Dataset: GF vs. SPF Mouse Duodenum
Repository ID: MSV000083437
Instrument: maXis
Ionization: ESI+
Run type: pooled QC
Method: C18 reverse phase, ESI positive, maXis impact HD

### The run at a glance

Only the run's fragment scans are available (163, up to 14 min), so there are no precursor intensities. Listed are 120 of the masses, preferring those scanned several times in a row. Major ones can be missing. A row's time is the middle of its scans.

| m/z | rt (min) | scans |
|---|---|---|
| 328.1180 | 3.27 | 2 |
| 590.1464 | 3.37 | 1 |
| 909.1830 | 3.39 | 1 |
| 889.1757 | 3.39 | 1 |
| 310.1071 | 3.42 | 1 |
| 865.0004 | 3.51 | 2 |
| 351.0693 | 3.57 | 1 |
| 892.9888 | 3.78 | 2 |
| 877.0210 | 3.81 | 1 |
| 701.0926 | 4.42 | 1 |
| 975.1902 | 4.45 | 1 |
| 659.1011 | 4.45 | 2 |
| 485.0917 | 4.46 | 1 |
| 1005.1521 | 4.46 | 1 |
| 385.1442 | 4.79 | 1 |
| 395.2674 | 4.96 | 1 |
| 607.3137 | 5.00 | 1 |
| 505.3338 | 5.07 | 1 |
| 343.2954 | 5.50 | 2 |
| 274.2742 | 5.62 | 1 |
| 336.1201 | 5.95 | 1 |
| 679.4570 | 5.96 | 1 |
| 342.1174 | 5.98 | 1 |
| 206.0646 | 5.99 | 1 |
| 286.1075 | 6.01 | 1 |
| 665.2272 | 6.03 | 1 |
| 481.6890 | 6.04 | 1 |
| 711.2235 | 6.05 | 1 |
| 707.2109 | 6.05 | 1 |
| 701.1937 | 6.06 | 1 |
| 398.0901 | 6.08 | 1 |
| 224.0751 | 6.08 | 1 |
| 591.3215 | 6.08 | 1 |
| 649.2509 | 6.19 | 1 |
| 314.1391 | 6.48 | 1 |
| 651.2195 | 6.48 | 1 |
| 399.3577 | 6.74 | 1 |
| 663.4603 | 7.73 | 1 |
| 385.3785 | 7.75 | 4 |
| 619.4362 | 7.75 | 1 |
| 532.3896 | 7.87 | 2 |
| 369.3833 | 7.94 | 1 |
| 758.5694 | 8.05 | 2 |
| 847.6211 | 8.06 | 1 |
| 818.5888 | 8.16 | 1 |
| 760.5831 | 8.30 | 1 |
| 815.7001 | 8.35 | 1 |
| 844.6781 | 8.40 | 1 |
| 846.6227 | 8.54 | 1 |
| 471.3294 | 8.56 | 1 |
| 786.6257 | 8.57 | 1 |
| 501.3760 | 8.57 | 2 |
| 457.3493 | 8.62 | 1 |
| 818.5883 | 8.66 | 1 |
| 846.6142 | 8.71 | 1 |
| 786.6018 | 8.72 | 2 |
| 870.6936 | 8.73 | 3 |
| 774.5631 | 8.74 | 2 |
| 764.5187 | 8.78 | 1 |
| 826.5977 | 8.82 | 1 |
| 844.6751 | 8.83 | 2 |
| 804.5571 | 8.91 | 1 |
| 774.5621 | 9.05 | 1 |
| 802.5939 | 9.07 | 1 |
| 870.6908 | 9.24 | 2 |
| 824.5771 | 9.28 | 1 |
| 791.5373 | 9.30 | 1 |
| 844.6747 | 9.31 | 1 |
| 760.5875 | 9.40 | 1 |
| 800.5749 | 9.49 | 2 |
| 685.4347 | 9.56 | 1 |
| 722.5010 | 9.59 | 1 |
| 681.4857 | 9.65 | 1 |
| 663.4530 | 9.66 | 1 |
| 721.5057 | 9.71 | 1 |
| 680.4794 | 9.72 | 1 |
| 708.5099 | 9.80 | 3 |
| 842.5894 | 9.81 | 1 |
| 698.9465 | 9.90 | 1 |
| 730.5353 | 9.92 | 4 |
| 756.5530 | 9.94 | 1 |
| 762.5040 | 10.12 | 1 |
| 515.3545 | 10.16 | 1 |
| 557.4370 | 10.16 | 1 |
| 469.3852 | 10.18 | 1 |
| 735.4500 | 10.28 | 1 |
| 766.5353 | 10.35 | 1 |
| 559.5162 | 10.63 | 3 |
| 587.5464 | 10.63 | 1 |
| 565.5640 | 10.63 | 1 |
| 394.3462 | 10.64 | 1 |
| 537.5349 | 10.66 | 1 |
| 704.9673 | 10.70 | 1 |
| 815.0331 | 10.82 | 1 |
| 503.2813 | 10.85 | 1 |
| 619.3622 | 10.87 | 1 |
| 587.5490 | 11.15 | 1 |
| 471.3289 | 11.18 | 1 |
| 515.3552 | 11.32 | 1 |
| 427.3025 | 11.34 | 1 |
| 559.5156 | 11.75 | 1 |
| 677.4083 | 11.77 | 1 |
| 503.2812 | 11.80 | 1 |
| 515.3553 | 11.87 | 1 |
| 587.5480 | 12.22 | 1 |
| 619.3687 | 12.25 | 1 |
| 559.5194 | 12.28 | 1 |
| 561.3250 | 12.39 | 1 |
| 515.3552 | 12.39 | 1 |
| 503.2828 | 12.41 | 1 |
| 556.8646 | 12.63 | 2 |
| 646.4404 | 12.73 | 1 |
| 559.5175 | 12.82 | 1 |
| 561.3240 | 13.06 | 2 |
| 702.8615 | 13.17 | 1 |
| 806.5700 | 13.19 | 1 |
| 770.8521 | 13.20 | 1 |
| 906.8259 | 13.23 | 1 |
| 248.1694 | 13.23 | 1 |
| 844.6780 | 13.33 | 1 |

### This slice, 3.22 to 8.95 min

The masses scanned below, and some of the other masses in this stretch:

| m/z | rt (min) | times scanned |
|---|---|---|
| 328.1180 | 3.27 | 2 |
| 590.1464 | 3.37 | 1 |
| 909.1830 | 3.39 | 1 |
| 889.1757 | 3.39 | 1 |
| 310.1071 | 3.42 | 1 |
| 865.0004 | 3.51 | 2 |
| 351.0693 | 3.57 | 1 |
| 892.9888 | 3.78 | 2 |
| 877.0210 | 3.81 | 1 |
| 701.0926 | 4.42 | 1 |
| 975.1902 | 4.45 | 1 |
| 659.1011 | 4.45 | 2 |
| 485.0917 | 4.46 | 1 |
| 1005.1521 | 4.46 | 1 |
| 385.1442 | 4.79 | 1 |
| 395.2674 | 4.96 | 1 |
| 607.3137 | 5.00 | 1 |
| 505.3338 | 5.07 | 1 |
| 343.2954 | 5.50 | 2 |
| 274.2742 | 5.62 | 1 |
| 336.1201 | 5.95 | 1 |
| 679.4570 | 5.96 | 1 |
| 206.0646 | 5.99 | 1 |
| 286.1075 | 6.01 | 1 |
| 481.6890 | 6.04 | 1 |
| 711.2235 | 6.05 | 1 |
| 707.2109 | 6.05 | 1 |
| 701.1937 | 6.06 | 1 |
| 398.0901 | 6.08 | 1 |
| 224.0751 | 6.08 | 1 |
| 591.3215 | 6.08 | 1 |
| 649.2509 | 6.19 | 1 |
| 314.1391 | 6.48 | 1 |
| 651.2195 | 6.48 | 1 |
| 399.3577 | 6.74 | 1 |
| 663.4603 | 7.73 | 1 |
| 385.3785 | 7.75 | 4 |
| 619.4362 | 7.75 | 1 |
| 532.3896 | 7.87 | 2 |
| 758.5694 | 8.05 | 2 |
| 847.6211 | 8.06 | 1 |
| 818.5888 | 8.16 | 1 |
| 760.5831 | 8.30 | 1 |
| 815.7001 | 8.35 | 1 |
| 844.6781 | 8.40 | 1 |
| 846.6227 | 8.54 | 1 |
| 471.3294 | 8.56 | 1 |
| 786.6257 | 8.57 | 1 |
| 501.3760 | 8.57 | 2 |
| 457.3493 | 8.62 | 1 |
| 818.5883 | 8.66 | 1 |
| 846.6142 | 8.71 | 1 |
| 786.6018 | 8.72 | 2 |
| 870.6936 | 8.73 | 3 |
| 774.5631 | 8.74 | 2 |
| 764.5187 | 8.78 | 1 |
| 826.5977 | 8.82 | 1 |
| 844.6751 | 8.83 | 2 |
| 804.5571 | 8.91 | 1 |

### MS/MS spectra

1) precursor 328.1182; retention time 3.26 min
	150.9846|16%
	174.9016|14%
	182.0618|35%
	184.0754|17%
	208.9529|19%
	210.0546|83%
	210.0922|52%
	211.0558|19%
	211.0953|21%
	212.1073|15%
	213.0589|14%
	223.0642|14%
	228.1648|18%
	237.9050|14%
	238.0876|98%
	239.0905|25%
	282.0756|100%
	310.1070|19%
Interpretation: Ion formula C18H18NO5+; adduct and structure open. This scan alone may not settle the call.

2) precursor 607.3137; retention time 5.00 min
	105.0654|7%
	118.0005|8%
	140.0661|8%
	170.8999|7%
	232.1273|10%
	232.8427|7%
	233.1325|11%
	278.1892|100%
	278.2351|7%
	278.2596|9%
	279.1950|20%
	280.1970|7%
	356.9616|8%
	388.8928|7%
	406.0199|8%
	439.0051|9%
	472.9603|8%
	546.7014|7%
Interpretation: Low-mass fragments fit 105.0654 C3H9N2O2+. No confident formula. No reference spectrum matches.

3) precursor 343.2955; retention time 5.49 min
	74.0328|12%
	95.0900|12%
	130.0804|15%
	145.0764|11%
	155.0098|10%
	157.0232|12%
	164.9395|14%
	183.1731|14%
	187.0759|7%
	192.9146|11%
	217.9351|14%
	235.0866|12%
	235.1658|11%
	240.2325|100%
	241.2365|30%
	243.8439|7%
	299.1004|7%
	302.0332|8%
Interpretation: Ion formula C19H39N2O3+; adduct and structure open. Some main peaks are unassigned, so the spectrum may be mixed.

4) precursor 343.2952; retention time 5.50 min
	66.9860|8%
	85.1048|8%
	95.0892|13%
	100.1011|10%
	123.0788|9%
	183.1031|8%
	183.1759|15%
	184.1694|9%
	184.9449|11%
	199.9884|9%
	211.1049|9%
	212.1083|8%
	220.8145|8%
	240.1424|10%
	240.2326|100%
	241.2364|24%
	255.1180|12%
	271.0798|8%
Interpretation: Ion formula C19H39N2O3+; adduct and structure open. Class: Carboxylic acids and derivatives.
Peak formulas, by exact mass: 240.2326: C15H30NO+; 184.1694: C11H22NO+

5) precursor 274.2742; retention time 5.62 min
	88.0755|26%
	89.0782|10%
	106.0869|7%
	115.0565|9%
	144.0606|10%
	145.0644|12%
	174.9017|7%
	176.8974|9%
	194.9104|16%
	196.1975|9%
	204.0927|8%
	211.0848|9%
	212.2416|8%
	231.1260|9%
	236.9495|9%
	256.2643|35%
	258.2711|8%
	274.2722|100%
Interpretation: Precursor loses H2O to 256.2643. Low-mass fragments fit 106.0869 C4H12NO2+, 88.0755 C4H10NO+. No confident formula. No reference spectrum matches.

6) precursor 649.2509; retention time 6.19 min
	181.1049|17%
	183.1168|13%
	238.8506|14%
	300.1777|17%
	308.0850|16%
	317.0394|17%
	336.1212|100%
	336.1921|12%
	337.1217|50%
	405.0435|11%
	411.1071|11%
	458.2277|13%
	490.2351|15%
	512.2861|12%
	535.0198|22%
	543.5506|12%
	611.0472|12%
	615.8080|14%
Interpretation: Best ion formula, uncertain: C36H38N2NaO8+. Another ion of the same compound would help confirm this.
Peak formulas, by exact mass: 490.2351: C31H33NNaO3+; 411.1071: C22H19O8+; 405.0435: C19H12NNaO8+•; 337.1217: C24H17O2+; 336.1921: C20H27NNaO2+; 336.1212: C18H19NNaO4+; 183.1168: C14H15+

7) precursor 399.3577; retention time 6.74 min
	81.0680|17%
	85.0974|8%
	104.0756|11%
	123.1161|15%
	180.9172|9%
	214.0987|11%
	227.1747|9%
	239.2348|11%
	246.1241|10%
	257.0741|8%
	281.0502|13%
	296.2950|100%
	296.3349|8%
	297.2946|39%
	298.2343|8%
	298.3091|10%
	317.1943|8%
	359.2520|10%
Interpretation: Likely formula C23H46N2O3 ([M+H]+, ion C23H47N2O3+).
Structure candidates for C23H46N2O3 [M+H]+, most likely first: pendecamaine, CCCCCCCCCCCCCCCC(=O)NCCC[N+](C)(C)CC(=O)[O-], p=50%; not listed, p=50%
Peak formulas, by exact mass: 298.3091: C19H40NO+; 296.2950: C19H38NO+; 227.1747: C12H23N2O2+; 123.1161: C9H15+

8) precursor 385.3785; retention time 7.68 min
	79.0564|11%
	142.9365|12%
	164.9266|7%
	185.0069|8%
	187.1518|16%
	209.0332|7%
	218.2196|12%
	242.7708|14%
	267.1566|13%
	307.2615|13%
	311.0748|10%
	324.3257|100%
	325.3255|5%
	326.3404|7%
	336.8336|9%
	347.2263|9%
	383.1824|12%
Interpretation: Ion formula C23H49N2O2+; adduct and structure open. This scan alone may not settle the call.

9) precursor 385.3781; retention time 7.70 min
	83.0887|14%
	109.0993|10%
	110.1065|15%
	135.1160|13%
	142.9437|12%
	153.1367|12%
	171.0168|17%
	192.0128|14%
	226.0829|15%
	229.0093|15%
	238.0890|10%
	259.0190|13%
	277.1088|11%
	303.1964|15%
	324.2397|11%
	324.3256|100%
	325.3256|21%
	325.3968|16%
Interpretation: Best ion formula, uncertain: C23H49N2O2+. Some main peaks are unassigned, so the spectrum may be mixed.

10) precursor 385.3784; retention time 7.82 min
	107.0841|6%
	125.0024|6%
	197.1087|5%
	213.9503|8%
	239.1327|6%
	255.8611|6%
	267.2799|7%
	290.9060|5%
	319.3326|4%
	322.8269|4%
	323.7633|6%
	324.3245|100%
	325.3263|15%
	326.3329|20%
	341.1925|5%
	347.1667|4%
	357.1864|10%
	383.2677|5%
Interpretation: [M+H]+ of C23H48N2O2; a weak lead is N,N-dimethyl-3-(octadecanoylamino)propan-1-amine oxide, CCCCCCCCCCCCCCCCCC(=O)NCCC[N+](C)(C)[O-] or something close to it. Class: Fatty Acyls. This scan alone may not settle the call.
Peak formulas, by exact mass: 324.3245: C21H42NO+ (loss of C2H7NO); 267.2799: C17H35N2+

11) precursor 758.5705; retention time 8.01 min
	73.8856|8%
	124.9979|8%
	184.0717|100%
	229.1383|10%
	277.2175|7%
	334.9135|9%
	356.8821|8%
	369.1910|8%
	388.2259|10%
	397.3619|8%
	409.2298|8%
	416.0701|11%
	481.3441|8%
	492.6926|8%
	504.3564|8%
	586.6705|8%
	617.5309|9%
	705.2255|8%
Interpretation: Ion formula C42H81NO8P+; adduct and structure open.

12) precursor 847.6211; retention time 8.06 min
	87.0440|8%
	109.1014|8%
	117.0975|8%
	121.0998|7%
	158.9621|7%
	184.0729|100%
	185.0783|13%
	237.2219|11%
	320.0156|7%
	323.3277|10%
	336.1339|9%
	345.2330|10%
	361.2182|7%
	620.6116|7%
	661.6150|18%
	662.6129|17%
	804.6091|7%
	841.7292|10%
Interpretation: Low-mass fragments fit 109.1014 C8H13+, 87.0440 C4H7O2+. No confident formula. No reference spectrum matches.

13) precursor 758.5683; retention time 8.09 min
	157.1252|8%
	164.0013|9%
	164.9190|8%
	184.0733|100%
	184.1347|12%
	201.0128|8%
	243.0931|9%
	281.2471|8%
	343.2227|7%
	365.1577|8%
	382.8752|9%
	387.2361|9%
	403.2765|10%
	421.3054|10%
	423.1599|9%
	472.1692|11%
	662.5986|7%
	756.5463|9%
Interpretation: phosphatidylcholine; PC 34:2; C42H80NO8P; [M+H]+. Sum composition; the individual chains are not resolved.
Peak formulas, by exact mass: 281.2471: C18H33O2+; 184.0733: C5H15NO4P+

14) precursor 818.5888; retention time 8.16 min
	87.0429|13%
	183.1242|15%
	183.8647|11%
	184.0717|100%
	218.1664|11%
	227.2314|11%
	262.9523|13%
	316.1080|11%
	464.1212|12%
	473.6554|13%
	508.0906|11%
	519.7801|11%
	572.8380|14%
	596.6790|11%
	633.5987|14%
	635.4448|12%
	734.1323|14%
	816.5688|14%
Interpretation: Best ion formula, uncertain: C44H85NO10P+.

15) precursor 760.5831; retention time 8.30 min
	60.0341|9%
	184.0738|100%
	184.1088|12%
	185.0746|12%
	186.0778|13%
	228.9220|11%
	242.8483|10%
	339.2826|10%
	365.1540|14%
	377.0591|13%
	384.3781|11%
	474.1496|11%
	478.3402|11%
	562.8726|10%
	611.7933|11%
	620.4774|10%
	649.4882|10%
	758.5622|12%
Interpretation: phosphatidylcholine; PC 34:1; C42H82NO8P; [M+H]+. Only the total of carbons and double bonds is known.
Peak formulas, by exact mass: 184.1088: C6H19NO3P+; 184.0738: C5H15NO4P+

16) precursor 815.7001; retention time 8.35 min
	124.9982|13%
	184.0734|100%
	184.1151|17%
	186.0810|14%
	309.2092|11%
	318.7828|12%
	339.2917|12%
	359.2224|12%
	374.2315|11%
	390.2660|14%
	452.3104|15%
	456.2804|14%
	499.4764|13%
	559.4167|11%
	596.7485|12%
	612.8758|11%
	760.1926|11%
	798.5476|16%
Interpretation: Lipid: SM 42:1;O2 (C47H95N2O6P, [M+H]+).
Peak formulas, by exact mass: 184.0734: C5H15NO4P+; 124.9982: C4HN2O3+

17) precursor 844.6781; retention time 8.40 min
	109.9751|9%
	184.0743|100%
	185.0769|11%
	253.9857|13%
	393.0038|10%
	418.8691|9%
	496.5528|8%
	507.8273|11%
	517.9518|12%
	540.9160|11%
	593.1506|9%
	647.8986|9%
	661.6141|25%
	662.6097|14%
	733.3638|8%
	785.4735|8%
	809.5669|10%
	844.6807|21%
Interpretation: Lipid: PC 40:1 (C48H94NO8P, [M+H]+).
Peak formulas, by exact mass: 844.6807: C48H95NO8P+ precursor; 662.6097: C42H80NO4+; 661.6141: C43H81O4+; 184.0743: C5H15NO4P+

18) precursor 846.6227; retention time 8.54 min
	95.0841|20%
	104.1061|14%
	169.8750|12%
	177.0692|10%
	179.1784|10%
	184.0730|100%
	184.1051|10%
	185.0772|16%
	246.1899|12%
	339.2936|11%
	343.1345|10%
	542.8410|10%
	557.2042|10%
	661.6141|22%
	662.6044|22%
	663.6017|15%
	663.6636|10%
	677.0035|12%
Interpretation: Likely formula C46H88NO10P ([M+H]+, ion C46H89NO10P+). Class: Glycerophospholipids.
Peak formulas, by exact mass: 663.6636: C44H87O3+; 661.6141: C43H81O4+; 339.2936: C24H37N+•; 184.0730: C5H15NO4P+; 177.0692: C14H9+; 104.1061: C5H14NO+

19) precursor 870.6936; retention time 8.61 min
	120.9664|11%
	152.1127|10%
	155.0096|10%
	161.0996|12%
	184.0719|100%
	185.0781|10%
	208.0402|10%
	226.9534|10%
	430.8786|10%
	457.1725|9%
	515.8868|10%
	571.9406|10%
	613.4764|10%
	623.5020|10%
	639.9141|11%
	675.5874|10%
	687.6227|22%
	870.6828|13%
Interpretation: PC 42:2, C50H96NO8P, [M+H]+; phosphatidylcholine by its class-specific fragments. Only the total of carbons and double bonds is known.
Peak formulas, by exact mass: 623.5020: C34H72O7P+; 155.0096: C3H8O5P+

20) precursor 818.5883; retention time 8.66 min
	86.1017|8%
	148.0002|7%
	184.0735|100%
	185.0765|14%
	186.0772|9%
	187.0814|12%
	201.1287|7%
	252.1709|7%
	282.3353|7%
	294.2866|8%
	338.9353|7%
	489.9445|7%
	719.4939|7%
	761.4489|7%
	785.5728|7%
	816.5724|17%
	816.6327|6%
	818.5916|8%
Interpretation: Likely the lipid PC 36:2;O2 (C44H84NO10P, [M+H]+).
Peak formulas, by exact mass: 818.5916: C44H85NO10P+ precursor; 184.0735: C5H15NO4P+

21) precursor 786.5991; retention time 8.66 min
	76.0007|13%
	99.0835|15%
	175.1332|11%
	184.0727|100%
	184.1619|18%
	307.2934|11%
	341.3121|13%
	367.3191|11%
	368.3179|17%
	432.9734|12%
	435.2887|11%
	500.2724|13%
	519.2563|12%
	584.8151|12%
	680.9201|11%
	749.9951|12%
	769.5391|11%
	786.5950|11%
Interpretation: Lipid: PC 36:2 (C44H84NO8P, [M+H]+). Only the total of carbons and double bonds is known.
Peak formulas, by exact mass: 786.5950: C44H85NO8P+ precursor; 435.2887: C22H44O6P+; 367.3191: C23H43O3+; 184.0727: C5H15NO4P+; 175.1332: C9H19O3+

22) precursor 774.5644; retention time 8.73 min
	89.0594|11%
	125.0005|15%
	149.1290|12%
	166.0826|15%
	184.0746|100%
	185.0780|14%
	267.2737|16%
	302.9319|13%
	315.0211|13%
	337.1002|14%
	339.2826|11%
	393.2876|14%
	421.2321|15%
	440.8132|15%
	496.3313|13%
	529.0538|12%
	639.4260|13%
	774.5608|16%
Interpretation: Best ion formula, uncertain: C42H81NO9P+.

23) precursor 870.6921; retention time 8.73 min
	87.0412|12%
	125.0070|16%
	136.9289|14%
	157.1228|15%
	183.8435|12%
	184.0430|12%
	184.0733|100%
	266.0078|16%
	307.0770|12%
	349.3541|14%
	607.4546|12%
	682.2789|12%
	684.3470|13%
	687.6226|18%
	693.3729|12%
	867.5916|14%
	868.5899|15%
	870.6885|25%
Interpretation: Level 3: PC 42:2 | C50H96NO8P | [M+H]+.
Peak formulas, by exact mass: 870.6885: C50H97NO8P+ precursor; 184.0733: C5H15NO4P+; 157.1228: C9H17O2+

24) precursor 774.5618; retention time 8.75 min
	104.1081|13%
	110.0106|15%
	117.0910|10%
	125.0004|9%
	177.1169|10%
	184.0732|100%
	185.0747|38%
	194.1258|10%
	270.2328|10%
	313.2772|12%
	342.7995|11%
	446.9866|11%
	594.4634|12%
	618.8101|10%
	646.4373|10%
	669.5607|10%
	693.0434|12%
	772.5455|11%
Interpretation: Likely the lipid PC 34:2;O (C42H80NO9P, [M+H]+).
Peak formulas, by exact mass: 669.5607: C40H78O5P+; 594.4634: C35H65NO4P+; 313.2772: C22H35N+•; 184.0732: C5H15NO4P+; 125.0004: C2H6O4P+; 117.0910: C6H13O2+

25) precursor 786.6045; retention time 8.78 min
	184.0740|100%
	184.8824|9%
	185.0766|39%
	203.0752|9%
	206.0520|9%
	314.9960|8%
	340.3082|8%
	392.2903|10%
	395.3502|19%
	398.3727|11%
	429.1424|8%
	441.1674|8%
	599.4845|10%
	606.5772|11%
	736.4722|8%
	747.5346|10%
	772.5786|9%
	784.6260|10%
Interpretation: Lipid: PC 36:2 (C44H84NO8P, [M+H]+). Sum composition; the individual chains are not resolved.
Peak formulas, by exact mass: 395.3502: C25H47O3+; 392.2903: C24H40O4+•; 184.0740: C5H15NO4P+

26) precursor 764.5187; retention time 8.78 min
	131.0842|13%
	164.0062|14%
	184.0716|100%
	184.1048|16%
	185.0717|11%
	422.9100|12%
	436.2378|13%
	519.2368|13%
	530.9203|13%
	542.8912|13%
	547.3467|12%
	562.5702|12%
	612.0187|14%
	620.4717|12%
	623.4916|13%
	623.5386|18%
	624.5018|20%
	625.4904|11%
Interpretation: Best ion formula, uncertain: C41H76NNaO8P+. Another ion of the same compound would help confirm this.

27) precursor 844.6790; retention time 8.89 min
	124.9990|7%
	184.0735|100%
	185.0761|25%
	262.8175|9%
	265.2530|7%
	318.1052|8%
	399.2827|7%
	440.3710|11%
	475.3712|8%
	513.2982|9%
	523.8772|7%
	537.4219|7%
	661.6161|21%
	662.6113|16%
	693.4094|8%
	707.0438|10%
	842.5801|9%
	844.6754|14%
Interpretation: Fragments are those of a phosphatidylcholine. Mass fits PC 40:1, C48H94NO8P, as [M+H]+.
Peak formulas, by exact mass: 844.6754: C48H95NO8P+ precursor; 265.2530: C18H33O+; 184.0735: C5H15NO4P+; 124.9990: C2H6O4P+

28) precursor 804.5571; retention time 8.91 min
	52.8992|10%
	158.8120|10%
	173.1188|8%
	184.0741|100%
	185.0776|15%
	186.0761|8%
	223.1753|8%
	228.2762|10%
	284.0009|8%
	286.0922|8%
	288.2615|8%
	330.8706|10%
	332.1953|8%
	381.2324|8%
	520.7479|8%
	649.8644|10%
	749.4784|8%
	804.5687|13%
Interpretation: [M+H]+ of PC 38:7, C46H78NO8P (rule-based lipid annotation).
Peak formulas, by exact mass: 184.0741: C5H15NO4P+

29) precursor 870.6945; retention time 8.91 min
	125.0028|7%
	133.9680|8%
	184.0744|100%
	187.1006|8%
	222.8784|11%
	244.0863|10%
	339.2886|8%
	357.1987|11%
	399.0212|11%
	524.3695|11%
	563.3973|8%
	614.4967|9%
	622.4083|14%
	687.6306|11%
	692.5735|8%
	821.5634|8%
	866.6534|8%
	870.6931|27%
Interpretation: PC 42:2, C50H96NO8P, [M+H]+; phosphatidylcholine by its class-specific fragments.
Peak formulas, by exact mass: 870.6931: C50H97NO8P+ precursor; 692.5735: C42H79NO4P+; 687.6306: C45H83O4+; 524.3695: C26H55NO7P+; 339.2886: C21H39O3+; 244.0863: C11H17O4P+•

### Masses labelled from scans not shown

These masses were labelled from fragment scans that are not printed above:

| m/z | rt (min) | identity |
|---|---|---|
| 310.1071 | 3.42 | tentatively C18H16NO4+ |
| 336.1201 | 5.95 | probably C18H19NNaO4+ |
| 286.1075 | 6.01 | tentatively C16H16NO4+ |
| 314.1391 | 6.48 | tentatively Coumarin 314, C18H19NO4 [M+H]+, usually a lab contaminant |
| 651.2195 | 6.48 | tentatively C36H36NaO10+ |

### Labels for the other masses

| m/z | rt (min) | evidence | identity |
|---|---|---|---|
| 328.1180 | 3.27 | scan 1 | probably C18H18NO5+ |
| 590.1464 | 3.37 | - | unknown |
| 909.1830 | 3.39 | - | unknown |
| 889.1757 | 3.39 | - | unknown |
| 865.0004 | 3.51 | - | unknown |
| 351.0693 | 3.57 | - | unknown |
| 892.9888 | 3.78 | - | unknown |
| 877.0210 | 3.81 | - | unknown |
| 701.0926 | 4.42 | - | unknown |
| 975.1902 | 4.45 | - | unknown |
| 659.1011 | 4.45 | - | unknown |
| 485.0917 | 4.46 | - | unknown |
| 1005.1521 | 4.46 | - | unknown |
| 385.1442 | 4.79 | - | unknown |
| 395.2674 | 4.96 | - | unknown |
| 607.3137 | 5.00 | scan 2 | unknown |
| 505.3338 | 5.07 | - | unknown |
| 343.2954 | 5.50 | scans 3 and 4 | probably C19H39N2O3+ (the spectrum may be mixed) |
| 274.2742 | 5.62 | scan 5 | unknown |
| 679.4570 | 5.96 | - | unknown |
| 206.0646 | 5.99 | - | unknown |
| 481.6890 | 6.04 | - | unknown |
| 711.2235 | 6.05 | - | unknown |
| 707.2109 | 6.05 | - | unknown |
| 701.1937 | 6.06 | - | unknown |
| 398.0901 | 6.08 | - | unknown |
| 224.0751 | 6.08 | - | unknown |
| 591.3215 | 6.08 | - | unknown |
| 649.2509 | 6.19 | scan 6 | tentatively C36H38N2NaO8+ |
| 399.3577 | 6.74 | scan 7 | probably C23H46N2O3 [M+H]+ |
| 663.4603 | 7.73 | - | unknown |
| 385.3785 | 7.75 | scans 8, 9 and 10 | tentatively N,N-dimethyl-3-(octadecanoylamino)propan-1-amine oxide or an isomer, C23H48N2O2 [M+H]+, usually a lab contaminant |
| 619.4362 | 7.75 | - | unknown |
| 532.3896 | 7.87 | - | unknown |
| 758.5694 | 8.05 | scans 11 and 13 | PC 34:2, C42H80NO8P [M+H]+ |
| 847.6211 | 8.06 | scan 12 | unknown |
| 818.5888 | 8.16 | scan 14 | tentatively C44H85NO10P+ |
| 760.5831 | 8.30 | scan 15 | PC 34:1, C42H82NO8P [M+H]+ |
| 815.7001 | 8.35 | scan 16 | SM 42:1;O2, C47H95N2O6P [M+H]+ |
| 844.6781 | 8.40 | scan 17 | PC 40:1, C48H94NO8P [M+H]+ |
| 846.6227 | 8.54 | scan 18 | probably C46H88NO10P [M+H]+ |
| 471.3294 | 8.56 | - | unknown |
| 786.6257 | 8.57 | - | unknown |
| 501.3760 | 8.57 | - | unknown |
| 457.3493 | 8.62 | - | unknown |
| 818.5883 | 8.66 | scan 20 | likely PC 36:2;O2, C44H84NO10P [M+H]+ |
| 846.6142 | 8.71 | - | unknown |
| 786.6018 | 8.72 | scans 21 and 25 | PC 36:2, C44H84NO8P [M+H]+ |
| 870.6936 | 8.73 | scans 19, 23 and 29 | PC 42:2, C50H96NO8P [M+H]+ |
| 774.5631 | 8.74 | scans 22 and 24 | likely PC 34:2;O, C42H80NO9P [M+H]+ |
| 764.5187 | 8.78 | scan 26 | tentatively C41H76NNaO8P+ |
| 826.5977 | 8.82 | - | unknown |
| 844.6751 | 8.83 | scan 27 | PC 40:1, C48H94NO8P [M+H]+ |
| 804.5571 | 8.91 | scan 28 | PC 38:7, C46H78NO8P [M+H]+ |